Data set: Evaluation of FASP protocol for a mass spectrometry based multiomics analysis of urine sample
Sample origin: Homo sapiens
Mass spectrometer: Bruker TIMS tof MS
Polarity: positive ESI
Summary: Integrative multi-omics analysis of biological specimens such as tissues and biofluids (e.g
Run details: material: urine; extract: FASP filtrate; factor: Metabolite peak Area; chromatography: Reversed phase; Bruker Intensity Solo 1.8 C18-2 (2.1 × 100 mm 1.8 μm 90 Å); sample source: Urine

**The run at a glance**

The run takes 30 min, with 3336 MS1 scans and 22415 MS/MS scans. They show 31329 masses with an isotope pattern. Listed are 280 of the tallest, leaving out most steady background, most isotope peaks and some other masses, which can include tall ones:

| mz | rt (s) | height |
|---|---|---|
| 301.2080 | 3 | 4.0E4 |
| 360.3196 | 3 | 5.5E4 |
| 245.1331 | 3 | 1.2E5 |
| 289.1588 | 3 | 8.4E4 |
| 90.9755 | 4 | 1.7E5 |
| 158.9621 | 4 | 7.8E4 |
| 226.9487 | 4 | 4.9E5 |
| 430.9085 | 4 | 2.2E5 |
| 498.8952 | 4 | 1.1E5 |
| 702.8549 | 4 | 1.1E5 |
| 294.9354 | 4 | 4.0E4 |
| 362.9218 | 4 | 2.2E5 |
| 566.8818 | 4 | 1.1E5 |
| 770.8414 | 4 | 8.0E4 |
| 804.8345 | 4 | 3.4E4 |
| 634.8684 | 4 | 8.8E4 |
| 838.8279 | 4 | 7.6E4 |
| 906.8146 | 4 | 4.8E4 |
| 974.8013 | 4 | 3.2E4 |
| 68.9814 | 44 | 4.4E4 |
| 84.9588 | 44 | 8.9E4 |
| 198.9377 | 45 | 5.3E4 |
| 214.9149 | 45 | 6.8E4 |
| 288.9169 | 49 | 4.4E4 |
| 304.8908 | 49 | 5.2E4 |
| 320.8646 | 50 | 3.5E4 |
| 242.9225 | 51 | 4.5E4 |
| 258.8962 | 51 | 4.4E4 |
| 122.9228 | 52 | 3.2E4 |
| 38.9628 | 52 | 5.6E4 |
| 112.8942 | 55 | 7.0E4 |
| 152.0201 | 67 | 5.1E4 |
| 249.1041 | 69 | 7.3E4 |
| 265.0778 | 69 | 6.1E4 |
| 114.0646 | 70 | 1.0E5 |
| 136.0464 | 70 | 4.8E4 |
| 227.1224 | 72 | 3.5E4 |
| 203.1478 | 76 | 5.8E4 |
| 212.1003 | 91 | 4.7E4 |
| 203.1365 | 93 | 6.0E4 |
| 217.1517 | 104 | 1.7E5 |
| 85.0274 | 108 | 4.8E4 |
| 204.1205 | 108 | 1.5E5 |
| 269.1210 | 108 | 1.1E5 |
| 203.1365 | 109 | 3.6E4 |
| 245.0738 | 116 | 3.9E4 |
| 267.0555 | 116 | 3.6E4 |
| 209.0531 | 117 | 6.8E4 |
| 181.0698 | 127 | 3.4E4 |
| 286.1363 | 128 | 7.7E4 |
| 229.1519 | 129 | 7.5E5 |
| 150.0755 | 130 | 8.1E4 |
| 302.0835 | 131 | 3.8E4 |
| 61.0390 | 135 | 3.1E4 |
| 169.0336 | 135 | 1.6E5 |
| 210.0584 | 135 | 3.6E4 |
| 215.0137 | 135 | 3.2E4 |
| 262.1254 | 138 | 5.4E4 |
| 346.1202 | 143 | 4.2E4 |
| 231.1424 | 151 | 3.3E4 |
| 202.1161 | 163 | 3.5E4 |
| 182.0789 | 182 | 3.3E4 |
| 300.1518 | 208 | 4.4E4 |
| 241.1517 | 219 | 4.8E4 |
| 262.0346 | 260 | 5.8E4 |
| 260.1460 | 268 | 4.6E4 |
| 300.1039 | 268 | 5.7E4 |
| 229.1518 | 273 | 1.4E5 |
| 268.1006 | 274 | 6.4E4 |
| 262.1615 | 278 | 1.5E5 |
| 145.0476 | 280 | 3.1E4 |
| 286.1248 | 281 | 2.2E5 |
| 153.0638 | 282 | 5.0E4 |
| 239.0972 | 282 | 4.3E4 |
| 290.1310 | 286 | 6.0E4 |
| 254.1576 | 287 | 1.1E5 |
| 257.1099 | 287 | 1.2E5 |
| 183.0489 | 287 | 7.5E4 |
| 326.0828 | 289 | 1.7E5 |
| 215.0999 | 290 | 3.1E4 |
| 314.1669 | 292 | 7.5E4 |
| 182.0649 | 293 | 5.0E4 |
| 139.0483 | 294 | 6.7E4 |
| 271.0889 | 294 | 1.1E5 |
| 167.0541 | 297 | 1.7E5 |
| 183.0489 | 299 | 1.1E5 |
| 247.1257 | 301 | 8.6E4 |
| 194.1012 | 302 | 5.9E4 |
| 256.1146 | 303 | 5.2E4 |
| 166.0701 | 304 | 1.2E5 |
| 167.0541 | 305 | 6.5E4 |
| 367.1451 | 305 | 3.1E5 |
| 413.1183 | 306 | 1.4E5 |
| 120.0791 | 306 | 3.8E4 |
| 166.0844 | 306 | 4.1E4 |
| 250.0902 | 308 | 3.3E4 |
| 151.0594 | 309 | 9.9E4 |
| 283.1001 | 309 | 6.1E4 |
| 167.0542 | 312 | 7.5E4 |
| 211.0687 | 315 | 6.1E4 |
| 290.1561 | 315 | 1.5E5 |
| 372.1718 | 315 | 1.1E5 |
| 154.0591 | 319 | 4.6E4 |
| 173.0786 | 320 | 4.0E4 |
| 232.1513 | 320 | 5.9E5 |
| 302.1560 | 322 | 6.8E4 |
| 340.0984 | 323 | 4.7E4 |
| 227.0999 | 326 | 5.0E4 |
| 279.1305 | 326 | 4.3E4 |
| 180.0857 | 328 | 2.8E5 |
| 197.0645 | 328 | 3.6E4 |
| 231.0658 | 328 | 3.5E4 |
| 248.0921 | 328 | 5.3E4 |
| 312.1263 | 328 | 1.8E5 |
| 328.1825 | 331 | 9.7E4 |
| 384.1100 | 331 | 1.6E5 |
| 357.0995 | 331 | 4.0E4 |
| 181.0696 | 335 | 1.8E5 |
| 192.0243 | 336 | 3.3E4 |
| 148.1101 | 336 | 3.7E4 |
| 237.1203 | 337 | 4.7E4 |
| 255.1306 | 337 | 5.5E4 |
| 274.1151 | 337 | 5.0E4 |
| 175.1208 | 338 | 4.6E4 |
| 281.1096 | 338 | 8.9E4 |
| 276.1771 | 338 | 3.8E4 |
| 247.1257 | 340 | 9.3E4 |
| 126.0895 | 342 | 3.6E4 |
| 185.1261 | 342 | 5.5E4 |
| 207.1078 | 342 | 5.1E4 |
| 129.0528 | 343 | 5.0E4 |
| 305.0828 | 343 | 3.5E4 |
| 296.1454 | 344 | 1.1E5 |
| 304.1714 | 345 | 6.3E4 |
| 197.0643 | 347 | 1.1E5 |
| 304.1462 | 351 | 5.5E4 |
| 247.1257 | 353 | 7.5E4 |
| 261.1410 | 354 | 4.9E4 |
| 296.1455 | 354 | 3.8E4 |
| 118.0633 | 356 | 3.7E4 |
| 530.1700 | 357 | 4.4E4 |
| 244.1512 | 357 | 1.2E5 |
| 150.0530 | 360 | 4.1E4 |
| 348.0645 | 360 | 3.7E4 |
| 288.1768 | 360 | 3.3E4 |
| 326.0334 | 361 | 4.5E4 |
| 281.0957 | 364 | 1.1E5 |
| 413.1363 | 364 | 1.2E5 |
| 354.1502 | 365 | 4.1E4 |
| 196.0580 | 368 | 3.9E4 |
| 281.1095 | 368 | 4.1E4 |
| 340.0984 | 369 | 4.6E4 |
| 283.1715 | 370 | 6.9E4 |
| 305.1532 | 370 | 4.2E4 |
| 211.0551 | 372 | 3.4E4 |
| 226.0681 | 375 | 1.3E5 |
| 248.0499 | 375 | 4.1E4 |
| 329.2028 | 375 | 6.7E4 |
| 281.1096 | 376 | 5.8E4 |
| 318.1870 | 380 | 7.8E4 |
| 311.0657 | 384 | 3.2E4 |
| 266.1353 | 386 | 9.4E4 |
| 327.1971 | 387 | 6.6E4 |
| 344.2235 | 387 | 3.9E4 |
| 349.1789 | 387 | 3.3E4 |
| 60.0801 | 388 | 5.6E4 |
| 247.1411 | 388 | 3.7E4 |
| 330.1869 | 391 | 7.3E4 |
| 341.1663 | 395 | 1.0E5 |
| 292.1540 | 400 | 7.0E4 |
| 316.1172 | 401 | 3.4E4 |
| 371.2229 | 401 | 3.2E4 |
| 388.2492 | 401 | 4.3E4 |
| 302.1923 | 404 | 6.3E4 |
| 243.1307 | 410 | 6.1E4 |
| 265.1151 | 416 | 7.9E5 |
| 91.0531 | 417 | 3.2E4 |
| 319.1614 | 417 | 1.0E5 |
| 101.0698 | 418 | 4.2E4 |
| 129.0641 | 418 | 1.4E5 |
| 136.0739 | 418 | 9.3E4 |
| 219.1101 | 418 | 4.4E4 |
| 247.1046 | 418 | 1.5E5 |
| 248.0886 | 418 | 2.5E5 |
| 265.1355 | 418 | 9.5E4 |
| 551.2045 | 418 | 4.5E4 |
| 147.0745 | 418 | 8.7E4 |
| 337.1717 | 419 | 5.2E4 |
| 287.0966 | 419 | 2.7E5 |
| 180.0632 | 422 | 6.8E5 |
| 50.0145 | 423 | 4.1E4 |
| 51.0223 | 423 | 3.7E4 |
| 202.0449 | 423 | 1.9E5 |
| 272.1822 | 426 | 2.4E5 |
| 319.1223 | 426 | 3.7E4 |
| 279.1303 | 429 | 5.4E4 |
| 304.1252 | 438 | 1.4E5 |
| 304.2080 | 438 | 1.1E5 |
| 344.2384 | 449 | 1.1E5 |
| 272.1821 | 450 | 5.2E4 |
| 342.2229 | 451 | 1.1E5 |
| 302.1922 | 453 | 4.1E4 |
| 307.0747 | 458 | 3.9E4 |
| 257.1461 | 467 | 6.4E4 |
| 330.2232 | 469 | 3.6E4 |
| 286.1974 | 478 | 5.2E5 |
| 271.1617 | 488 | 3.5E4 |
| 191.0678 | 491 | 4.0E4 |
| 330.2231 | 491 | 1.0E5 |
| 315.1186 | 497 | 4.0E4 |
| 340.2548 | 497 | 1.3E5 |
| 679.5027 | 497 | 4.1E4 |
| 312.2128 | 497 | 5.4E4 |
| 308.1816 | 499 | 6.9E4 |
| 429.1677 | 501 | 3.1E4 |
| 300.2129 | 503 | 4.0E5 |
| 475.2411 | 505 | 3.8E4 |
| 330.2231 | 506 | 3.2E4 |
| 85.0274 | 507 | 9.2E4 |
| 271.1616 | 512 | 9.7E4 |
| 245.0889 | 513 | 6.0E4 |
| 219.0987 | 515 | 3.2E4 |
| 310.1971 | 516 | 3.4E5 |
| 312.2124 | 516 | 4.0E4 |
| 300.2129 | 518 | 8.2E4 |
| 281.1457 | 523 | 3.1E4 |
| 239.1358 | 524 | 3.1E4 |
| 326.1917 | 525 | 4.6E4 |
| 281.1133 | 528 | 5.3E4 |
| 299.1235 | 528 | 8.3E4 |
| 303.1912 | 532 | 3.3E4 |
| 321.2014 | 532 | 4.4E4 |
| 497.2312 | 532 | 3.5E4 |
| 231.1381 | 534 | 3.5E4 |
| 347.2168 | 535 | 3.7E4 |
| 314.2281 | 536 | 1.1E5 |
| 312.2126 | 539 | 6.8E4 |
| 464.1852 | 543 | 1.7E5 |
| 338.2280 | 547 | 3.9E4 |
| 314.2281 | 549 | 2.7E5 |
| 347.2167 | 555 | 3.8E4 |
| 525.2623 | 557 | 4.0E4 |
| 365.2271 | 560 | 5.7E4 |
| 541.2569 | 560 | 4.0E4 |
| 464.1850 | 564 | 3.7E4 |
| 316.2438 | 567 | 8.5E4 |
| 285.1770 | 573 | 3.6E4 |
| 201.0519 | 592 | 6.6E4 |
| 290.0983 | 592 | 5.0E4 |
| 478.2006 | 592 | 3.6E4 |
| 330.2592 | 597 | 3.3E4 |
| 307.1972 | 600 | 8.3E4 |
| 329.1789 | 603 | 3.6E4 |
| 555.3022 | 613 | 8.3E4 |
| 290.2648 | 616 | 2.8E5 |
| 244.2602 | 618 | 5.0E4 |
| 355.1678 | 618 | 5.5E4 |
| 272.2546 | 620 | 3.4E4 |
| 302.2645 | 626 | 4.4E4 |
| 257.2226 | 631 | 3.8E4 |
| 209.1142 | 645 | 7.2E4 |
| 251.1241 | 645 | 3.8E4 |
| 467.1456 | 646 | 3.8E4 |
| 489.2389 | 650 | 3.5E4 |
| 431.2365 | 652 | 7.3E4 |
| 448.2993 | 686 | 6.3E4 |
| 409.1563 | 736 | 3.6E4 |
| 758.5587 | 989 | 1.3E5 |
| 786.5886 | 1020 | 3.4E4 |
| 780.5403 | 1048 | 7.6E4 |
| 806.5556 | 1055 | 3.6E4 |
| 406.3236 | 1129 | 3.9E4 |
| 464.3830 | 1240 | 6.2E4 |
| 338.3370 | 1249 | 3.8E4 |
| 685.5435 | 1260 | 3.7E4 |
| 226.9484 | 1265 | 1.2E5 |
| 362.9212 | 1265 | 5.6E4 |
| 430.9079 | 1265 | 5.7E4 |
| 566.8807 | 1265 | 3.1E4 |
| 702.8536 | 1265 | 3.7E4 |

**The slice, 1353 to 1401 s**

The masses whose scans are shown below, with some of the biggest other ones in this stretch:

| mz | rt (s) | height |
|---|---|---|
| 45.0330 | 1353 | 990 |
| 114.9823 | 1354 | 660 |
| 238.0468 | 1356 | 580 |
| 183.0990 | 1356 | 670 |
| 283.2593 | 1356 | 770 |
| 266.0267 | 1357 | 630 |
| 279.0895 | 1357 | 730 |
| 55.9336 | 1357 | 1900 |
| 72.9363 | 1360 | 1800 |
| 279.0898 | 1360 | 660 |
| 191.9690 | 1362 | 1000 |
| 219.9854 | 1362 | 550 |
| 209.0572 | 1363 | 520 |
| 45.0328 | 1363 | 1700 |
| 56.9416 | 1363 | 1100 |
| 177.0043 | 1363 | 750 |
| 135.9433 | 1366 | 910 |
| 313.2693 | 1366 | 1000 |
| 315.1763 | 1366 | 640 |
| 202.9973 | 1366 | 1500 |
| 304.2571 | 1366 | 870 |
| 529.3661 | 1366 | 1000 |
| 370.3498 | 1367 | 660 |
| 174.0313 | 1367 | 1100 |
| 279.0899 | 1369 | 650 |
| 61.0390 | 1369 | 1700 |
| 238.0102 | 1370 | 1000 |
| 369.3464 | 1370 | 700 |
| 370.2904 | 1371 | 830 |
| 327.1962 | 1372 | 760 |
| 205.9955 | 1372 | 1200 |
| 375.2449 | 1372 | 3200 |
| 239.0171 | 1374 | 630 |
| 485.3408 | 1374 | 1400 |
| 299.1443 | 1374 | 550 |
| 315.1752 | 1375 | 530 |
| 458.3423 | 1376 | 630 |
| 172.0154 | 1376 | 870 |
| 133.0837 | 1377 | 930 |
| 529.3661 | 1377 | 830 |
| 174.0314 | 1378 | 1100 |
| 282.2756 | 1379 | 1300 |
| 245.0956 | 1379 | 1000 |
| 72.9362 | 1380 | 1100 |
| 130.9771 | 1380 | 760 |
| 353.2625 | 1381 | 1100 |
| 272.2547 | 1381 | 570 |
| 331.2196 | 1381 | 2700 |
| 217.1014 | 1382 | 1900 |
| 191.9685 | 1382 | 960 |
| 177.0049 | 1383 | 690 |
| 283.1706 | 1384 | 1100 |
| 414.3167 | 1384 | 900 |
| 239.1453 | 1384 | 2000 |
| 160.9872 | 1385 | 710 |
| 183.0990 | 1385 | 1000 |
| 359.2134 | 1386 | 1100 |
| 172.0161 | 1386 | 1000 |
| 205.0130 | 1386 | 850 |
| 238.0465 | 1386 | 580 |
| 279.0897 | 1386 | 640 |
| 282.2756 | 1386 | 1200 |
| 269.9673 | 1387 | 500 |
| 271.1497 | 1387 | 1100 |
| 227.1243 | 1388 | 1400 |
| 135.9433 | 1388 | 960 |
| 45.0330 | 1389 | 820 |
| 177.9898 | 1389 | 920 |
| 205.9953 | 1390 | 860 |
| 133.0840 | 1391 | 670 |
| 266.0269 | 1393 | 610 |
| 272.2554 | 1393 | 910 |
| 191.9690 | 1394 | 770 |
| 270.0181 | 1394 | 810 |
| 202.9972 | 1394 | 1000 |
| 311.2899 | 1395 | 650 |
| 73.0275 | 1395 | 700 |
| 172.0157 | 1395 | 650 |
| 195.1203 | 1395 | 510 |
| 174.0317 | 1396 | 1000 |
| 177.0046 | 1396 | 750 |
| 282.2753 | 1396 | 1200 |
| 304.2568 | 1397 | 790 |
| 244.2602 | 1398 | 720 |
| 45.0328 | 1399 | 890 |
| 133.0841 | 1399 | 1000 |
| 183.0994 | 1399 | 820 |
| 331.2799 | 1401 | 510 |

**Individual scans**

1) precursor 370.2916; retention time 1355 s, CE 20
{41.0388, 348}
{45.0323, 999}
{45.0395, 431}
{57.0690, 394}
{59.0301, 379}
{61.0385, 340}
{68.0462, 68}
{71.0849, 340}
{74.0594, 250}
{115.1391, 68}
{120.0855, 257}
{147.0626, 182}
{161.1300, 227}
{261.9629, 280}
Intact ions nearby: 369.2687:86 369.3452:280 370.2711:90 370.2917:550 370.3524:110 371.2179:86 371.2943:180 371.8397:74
Best ion formula, uncertain: C21H40NO4+. This scan alone may not settle the call. Estimated probability 0.89.
Peaks:
- 41.0388 C3H5+
- 45.0323 C2H5O+
- 57.0690 C4H9+
- 71.0849 C5H11+
- 74.0594 C3H8NO+
- 147.0626 C6H11O4+
- 161.1300 C12H17+

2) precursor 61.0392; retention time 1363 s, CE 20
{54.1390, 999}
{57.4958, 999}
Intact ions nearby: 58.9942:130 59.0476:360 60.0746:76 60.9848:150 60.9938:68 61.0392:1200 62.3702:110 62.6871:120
Best ion formula, uncertain: CH5N2O+. This scan alone may not settle the call. Some main peaks are unassigned, so the spectrum may be mixed.

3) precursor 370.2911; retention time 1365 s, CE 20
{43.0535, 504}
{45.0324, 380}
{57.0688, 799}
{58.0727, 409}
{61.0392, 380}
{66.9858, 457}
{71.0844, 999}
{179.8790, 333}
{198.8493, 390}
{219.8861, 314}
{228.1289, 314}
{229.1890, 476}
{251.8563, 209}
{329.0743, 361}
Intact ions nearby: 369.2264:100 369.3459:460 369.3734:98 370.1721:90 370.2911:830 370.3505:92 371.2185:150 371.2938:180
Best ion formula, uncertain: C21H40NO4+. This scan alone may not settle the call. Some main peaks are unassigned, so the spectrum may be mixed.

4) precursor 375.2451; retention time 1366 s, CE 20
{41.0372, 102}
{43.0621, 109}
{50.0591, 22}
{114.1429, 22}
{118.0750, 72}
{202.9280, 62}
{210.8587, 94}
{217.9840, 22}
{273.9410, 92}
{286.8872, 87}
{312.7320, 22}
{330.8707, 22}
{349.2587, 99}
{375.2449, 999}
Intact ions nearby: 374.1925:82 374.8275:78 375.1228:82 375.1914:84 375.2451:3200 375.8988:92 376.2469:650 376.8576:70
Best ion formula, uncertain: C21H36NaO4+. This ion alone may not settle the call.

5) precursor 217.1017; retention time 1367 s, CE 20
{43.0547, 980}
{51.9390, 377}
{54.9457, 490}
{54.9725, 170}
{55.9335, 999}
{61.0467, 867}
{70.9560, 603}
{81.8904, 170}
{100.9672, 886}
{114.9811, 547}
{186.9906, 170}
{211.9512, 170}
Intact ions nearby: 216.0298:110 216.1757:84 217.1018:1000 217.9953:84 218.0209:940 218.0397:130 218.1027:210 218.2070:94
Likely inorganic or metal-containing ion. This scan alone may not settle the call. Estimated probability 0.78.

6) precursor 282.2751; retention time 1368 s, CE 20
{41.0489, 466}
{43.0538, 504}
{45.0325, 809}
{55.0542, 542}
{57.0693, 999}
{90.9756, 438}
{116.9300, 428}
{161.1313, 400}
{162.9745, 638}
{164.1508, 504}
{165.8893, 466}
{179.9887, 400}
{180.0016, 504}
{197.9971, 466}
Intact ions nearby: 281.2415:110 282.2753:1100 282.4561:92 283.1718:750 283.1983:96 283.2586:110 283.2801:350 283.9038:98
The ion is C18H36NO+. This scan alone may not settle the call. Some main peaks are unassigned, so the spectrum may be mixed.

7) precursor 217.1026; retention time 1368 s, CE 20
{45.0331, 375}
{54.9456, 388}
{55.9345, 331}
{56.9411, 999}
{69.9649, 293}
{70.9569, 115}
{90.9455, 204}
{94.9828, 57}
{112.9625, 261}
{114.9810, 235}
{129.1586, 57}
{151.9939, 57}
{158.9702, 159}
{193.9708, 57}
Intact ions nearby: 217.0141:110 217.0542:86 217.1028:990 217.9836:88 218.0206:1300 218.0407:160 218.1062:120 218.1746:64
Likely inorganic or metal-containing ion. Estimated probability 0.80.

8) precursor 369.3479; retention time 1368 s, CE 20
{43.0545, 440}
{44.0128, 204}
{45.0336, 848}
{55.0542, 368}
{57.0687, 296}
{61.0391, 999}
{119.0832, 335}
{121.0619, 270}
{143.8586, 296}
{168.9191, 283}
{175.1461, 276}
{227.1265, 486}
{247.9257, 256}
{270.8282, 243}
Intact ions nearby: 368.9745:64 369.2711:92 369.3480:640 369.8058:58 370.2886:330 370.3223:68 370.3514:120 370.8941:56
By mass alone: 57.0687 C4H9+, 55.0542 C4H7+, 45.0336 C2H5O+, 43.0545 C3H7+.

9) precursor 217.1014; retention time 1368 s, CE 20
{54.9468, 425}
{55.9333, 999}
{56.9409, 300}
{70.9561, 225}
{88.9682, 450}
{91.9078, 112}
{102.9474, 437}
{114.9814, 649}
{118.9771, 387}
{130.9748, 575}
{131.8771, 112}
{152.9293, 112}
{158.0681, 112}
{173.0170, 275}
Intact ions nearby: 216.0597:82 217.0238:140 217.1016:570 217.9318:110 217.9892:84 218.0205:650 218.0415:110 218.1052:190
Likely inorganic or metal-containing ion. This scan alone may not settle the call. Estimated probability 0.78.

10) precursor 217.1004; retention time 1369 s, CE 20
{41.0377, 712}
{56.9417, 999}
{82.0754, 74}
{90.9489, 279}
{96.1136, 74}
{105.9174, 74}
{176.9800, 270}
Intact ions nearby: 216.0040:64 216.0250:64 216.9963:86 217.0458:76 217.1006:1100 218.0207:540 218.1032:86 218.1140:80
Likely inorganic or metal-containing ion. This scan alone may not settle the call. Estimated probability 0.78.

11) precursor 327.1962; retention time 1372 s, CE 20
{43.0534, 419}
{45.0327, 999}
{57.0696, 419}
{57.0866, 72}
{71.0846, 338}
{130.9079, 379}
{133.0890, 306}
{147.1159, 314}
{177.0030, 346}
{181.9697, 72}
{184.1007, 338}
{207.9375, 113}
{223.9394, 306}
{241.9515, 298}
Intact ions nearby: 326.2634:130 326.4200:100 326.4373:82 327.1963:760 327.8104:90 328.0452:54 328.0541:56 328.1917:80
By mass alone: 71.0846 C5H11+, 57.0696 C4H9+, 45.0327 C2H5O+, 43.0534 C3H7+.

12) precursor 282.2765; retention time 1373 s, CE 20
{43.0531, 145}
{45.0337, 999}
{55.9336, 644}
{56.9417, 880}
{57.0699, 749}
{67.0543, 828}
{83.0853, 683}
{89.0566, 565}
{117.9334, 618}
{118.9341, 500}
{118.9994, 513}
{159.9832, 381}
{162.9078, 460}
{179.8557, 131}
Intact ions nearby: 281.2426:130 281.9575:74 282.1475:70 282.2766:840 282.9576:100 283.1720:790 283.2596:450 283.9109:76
The ion is C18H36NO+. This scan alone may not settle the call. Some main peaks are unassigned, so the spectrum may be mixed.

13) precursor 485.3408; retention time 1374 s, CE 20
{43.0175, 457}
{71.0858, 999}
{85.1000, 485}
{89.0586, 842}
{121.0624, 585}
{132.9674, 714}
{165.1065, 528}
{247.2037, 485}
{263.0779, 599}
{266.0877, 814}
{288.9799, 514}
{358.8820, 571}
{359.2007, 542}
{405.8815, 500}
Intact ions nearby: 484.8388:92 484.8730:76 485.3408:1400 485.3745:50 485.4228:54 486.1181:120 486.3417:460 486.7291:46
By mass alone: 89.0586 C4H9O2+, 85.1000 C6H13+, 71.0858 C5H11+, 43.0175 C2H3O+. Often a marker: 89.0586 (polyethylene glycol unit); isomers are possible.

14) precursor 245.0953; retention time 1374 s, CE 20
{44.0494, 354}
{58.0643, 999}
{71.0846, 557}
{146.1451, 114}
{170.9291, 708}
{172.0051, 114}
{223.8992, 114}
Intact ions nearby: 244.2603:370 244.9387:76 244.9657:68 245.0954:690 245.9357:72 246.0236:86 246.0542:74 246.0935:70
By mass alone: 71.0846 C5H11+, 58.0643 C3H8N+, 44.0494 C2H6N+.

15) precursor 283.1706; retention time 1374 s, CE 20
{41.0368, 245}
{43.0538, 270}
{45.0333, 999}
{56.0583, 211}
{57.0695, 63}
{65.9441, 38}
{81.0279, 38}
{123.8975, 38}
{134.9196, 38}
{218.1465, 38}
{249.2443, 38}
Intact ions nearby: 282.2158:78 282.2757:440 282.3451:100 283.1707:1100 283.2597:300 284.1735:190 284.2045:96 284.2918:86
Best ion formula, uncertain: C12H27O7+. The call may need more than this one scan. Estimated probability 0.55.
Peaks:
- 41.0368 C3H5+
- 43.0538 C3H7+
- 45.0333 C2H5O+
- 57.0695 C4H9+

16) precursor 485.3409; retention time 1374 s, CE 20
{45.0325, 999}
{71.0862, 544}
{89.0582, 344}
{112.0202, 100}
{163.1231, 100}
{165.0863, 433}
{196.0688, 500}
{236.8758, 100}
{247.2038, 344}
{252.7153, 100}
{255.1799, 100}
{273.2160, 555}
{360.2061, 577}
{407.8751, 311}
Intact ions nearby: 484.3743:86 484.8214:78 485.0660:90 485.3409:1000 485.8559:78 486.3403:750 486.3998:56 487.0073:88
By mass alone: 89.0582 C4H9O2+, 71.0862 C5H11+, 45.0325 C2H5O+. Often a marker: 89.0582 (polyethylene glycol unit); isomers are possible.

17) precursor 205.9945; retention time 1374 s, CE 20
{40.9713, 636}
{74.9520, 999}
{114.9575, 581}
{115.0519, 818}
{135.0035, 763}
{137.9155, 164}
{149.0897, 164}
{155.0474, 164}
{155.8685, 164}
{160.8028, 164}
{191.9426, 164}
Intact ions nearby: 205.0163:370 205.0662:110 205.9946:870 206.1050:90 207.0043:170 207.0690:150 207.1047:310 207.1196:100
Likely inorganic or metal-containing ion. Estimated probability 0.65.

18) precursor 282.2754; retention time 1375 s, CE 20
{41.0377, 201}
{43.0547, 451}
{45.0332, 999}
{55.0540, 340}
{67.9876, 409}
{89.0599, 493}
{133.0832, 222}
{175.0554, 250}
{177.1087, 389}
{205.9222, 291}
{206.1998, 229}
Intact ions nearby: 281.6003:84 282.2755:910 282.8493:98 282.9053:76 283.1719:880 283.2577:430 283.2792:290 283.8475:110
The ion is C18H36NO+. This scan alone may not settle the call. Estimated probability 0.93.
Peaks:
- 41.0377 C3H5+
- 43.0547 C3H7+
- 45.0332 C2H5O+
- 55.0540 C4H7+
Structure candidates for C18H37NO2 [M+H-H2O]+, most likely first:
- Palmitoylethanolamide, CCCCCCCCCCCCCCCC(=O)NCCO 0.36
- not listed 0.64

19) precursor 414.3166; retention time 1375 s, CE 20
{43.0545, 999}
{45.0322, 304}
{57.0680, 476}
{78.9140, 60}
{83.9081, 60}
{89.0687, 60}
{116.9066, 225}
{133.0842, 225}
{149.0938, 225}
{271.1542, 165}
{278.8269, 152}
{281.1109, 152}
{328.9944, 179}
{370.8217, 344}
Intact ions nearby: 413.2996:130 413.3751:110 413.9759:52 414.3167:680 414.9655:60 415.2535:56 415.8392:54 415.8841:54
By mass alone: 89.0687 C3H9N2O+, 57.0680 C4H9+, 45.0322 C2H5O+, 43.0545 C3H7+.

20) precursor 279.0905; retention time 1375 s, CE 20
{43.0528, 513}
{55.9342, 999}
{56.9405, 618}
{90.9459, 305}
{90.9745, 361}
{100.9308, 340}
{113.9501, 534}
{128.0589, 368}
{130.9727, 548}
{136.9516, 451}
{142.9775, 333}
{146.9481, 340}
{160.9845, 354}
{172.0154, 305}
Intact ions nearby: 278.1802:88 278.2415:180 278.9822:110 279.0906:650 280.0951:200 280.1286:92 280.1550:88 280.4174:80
By mass alone: 43.0528 C3H7+.

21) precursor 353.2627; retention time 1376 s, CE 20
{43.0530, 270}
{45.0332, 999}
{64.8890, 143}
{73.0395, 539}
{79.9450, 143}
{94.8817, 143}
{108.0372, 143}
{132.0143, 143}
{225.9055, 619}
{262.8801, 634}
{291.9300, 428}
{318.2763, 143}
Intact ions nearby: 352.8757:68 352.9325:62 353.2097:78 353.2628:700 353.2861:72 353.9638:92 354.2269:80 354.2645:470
By mass alone: 73.0395 C2H5N2O+, 45.0332 C2H5O+, 43.0530 C3H7+.

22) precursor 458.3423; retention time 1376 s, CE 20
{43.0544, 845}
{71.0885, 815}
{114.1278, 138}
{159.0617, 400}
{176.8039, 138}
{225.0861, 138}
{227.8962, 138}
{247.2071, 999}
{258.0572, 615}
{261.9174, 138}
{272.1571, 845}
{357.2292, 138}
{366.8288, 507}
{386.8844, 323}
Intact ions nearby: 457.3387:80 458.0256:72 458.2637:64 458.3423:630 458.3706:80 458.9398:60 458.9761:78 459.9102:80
Best ion formula, uncertain: C25H48NO6+. This ion alone may not settle the call. Some main peaks are unassigned, so the spectrum may be mixed.

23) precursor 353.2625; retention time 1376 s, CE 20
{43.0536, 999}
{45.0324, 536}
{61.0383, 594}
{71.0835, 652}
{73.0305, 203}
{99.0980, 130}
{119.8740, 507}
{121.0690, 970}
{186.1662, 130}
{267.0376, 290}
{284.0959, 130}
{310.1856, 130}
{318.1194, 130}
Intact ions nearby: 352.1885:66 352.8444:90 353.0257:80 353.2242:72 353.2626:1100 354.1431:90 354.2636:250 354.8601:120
Best ion formula, uncertain: C21H37O4+. This ion alone may not settle the call. Some main peaks are unassigned, so the spectrum may be mixed.

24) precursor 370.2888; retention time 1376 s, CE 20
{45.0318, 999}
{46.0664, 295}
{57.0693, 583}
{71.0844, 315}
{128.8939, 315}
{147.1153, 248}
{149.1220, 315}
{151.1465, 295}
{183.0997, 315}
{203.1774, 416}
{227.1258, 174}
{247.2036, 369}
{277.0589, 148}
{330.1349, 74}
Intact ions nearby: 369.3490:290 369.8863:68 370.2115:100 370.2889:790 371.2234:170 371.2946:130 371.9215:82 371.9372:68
Best ion formula, uncertain: C21H40NO4+. This scan alone may not settle the call. Estimated probability 0.76.
Peaks:
- 45.0318 C2H5O+
- 46.0664 C2H8N+
- 57.0693 C4H9+
- 71.0844 C5H11+
- 147.1153 C11H15+
- 151.1465 C11H19+
- 183.0997 C10H15O3+
- 203.1774 C15H23+
- 227.1258 C12H19O4+

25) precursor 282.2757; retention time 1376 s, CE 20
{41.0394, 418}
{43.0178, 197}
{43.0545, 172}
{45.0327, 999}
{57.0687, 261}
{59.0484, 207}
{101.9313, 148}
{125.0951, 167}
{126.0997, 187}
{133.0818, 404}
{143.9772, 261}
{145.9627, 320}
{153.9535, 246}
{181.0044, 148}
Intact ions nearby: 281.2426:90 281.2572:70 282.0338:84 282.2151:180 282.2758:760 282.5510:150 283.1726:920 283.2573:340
Best ion formula, uncertain: C18H36NO+. This scan alone may not settle the call. Estimated probability 0.73.
Peaks:
- 41.0394 C3H5+
- 43.0178 C2H3O+
- 43.0545 C3H7+
- 45.0327 C2H5O+
- 57.0687 C4H9+
- 59.0484 C3H7O+
- 125.0951 C8H13O+

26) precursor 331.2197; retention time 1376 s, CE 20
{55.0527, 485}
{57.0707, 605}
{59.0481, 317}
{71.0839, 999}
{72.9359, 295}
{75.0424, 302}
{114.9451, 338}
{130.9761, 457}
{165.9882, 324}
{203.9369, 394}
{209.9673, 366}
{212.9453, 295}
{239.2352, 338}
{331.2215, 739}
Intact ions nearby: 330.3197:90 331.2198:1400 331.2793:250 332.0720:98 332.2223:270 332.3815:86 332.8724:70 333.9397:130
By mass alone: 75.0424 C3H7O2+, 71.0839 C5H11+, 59.0481 C3H7O+, 57.0707 C4H9+, 55.0527 C4H7+.

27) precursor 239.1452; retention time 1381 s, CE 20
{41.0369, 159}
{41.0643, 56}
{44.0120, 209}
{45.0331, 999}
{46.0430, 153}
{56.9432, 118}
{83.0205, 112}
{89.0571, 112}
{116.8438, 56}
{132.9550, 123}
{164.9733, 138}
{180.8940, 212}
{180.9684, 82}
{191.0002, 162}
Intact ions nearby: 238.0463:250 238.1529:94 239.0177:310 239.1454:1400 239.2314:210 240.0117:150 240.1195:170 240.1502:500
By mass alone: 45.0331 C2H5O+, 41.0369 C3H5+.

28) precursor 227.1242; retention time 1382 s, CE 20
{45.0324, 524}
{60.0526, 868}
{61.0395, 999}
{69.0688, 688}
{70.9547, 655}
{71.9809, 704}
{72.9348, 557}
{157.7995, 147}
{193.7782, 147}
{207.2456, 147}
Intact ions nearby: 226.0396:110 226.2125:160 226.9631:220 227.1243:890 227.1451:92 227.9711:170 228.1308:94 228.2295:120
By mass alone: 69.0688 C5H9+, 45.0324 C2H5O+.

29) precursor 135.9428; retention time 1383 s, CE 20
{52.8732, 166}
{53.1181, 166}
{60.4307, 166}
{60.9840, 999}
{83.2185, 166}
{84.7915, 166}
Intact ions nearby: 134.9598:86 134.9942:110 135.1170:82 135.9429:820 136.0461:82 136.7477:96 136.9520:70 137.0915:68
Likely inorganic or metal-containing ion. This scan alone may not settle the call. Estimated probability 0.74.

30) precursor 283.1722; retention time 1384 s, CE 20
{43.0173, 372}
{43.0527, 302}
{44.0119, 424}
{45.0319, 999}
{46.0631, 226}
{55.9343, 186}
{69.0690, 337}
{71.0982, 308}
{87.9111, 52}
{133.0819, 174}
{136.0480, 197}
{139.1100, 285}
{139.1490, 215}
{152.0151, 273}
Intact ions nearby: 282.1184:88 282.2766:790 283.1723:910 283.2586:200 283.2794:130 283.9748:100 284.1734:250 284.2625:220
By mass alone: 139.1490 C10H19+, 69.0690 C5H9+, 46.0631 C2H8N+, 45.0319 C2H5O+, 43.0527 C3H7+, 43.0173 C2H3O+.

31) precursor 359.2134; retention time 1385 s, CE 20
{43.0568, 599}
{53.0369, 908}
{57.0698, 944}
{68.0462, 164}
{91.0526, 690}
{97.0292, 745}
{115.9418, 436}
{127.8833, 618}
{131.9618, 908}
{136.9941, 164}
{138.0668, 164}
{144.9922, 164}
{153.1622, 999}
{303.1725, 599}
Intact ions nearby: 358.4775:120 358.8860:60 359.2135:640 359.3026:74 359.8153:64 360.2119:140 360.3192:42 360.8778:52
By mass alone: 153.1622 C11H21+, 57.0698 C4H9+.

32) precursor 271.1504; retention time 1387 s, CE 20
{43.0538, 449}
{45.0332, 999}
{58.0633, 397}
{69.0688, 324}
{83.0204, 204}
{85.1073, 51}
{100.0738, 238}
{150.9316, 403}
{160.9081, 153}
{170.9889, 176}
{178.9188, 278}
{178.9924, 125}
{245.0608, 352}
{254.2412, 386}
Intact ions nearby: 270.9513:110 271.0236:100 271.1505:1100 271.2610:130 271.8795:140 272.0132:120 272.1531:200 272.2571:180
By mass alone: 69.0688 C5H9+, 58.0633 C3H8N+, 45.0332 C2H5O+, 43.0538 C3H7+.

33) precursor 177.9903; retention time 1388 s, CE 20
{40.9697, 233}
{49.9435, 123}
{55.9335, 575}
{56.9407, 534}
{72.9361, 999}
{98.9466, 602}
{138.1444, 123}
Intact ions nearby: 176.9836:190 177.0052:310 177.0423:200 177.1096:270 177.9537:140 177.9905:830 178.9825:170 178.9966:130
Likely inorganic or metal-containing ion. Estimated probability 0.65.

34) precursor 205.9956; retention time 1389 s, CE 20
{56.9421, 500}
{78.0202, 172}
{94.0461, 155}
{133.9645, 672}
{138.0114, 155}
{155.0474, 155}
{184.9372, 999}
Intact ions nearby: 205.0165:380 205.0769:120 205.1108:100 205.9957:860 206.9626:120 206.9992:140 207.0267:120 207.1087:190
Likely inorganic or metal-containing ion. Estimated probability 0.65.

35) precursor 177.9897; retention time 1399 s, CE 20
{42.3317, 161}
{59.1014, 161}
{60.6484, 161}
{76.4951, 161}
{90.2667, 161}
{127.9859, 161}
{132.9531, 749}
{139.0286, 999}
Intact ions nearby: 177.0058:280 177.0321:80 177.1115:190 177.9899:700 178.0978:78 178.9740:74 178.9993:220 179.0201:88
Likely inorganic or metal-containing ion. This scan alone may not settle the call. Estimated probability 0.77.

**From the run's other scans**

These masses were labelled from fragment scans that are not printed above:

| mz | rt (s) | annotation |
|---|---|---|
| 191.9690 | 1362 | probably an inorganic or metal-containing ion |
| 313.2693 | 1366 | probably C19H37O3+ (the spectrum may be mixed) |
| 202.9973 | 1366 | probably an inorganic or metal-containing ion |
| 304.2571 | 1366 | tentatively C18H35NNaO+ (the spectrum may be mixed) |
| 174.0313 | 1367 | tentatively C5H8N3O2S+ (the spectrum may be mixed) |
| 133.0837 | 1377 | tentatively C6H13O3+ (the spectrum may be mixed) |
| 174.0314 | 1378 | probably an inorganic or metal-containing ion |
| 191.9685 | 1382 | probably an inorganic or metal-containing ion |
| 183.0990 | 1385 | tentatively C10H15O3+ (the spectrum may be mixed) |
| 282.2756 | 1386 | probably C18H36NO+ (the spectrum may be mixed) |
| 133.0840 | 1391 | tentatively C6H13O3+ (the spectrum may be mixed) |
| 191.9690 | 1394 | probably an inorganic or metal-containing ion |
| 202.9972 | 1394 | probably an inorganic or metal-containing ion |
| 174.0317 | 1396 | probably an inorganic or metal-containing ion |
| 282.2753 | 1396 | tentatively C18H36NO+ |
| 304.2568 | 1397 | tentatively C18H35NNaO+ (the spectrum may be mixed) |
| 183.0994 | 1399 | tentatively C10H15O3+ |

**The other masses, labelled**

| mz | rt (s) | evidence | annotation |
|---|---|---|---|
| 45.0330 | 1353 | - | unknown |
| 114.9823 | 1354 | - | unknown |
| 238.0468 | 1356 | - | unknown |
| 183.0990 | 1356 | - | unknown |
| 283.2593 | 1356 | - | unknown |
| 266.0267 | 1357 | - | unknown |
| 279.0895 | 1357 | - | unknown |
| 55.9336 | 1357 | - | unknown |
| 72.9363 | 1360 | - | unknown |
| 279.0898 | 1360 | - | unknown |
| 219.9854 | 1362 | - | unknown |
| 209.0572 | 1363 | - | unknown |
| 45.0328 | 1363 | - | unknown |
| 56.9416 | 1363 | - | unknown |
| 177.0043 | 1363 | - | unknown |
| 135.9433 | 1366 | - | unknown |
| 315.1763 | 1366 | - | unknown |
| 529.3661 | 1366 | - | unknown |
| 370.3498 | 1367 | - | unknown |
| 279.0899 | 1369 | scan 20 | unknown |
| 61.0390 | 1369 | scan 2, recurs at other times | tentatively CH5N2O+ (the spectrum may be mixed) (perhaps background, or a peak's tail) |
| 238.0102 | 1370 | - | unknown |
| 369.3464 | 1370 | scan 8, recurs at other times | unknown (perhaps background, or a peak's tail) |
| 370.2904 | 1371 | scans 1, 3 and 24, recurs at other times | tentatively C21H40NO4+ (perhaps background, or a peak's tail) |
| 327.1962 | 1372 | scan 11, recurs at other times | unknown (perhaps background, or a peak's tail) |
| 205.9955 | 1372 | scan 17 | probably an inorganic or metal-containing ion |
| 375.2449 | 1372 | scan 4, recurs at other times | tentatively C21H36NaO4+ (perhaps background, or a peak's tail) |
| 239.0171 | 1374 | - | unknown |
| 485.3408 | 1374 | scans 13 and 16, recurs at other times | unknown (perhaps background, or a peak's tail) |
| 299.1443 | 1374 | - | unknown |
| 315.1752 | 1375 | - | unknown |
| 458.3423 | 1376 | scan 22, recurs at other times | tentatively C25H48NO6+ (the spectrum may be mixed) (perhaps background, or a peak's tail) |
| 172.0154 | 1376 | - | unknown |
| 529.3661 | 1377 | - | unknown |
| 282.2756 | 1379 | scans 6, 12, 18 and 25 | probably C18H36NO+ (the spectrum may be mixed) |
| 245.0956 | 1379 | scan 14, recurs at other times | unknown (perhaps background, or a peak's tail) |
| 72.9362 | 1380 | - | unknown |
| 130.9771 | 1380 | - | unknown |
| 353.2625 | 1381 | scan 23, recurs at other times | tentatively C21H37O4+ (the spectrum may be mixed) (perhaps background, or a peak's tail) |
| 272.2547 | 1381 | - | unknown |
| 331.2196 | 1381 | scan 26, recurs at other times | unknown (perhaps background, or a peak's tail) |
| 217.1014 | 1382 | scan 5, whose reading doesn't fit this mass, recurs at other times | unknown (perhaps background, or a peak's tail) |
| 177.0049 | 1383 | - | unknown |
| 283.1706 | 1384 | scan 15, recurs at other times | tentatively C12H27O7+ (perhaps background, or a peak's tail) |
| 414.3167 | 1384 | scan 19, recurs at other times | unknown (perhaps background, or a peak's tail) |
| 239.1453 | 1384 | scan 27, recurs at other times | unknown (perhaps background, or a peak's tail) |
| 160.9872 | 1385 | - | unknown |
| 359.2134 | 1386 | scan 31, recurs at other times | unknown (perhaps background, or a peak's tail) |
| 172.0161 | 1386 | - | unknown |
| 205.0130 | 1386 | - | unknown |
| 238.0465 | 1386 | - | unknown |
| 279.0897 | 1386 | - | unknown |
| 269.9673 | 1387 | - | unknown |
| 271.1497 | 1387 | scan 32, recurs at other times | unknown (perhaps background, or a peak's tail) |
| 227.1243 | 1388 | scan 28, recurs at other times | unknown (perhaps background, or a peak's tail) |
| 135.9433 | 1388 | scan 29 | probably an inorganic or metal-containing ion |
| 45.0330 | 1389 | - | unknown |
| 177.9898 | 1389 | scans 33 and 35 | probably an inorganic or metal-containing ion |
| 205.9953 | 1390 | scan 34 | probably an inorganic or metal-containing ion |
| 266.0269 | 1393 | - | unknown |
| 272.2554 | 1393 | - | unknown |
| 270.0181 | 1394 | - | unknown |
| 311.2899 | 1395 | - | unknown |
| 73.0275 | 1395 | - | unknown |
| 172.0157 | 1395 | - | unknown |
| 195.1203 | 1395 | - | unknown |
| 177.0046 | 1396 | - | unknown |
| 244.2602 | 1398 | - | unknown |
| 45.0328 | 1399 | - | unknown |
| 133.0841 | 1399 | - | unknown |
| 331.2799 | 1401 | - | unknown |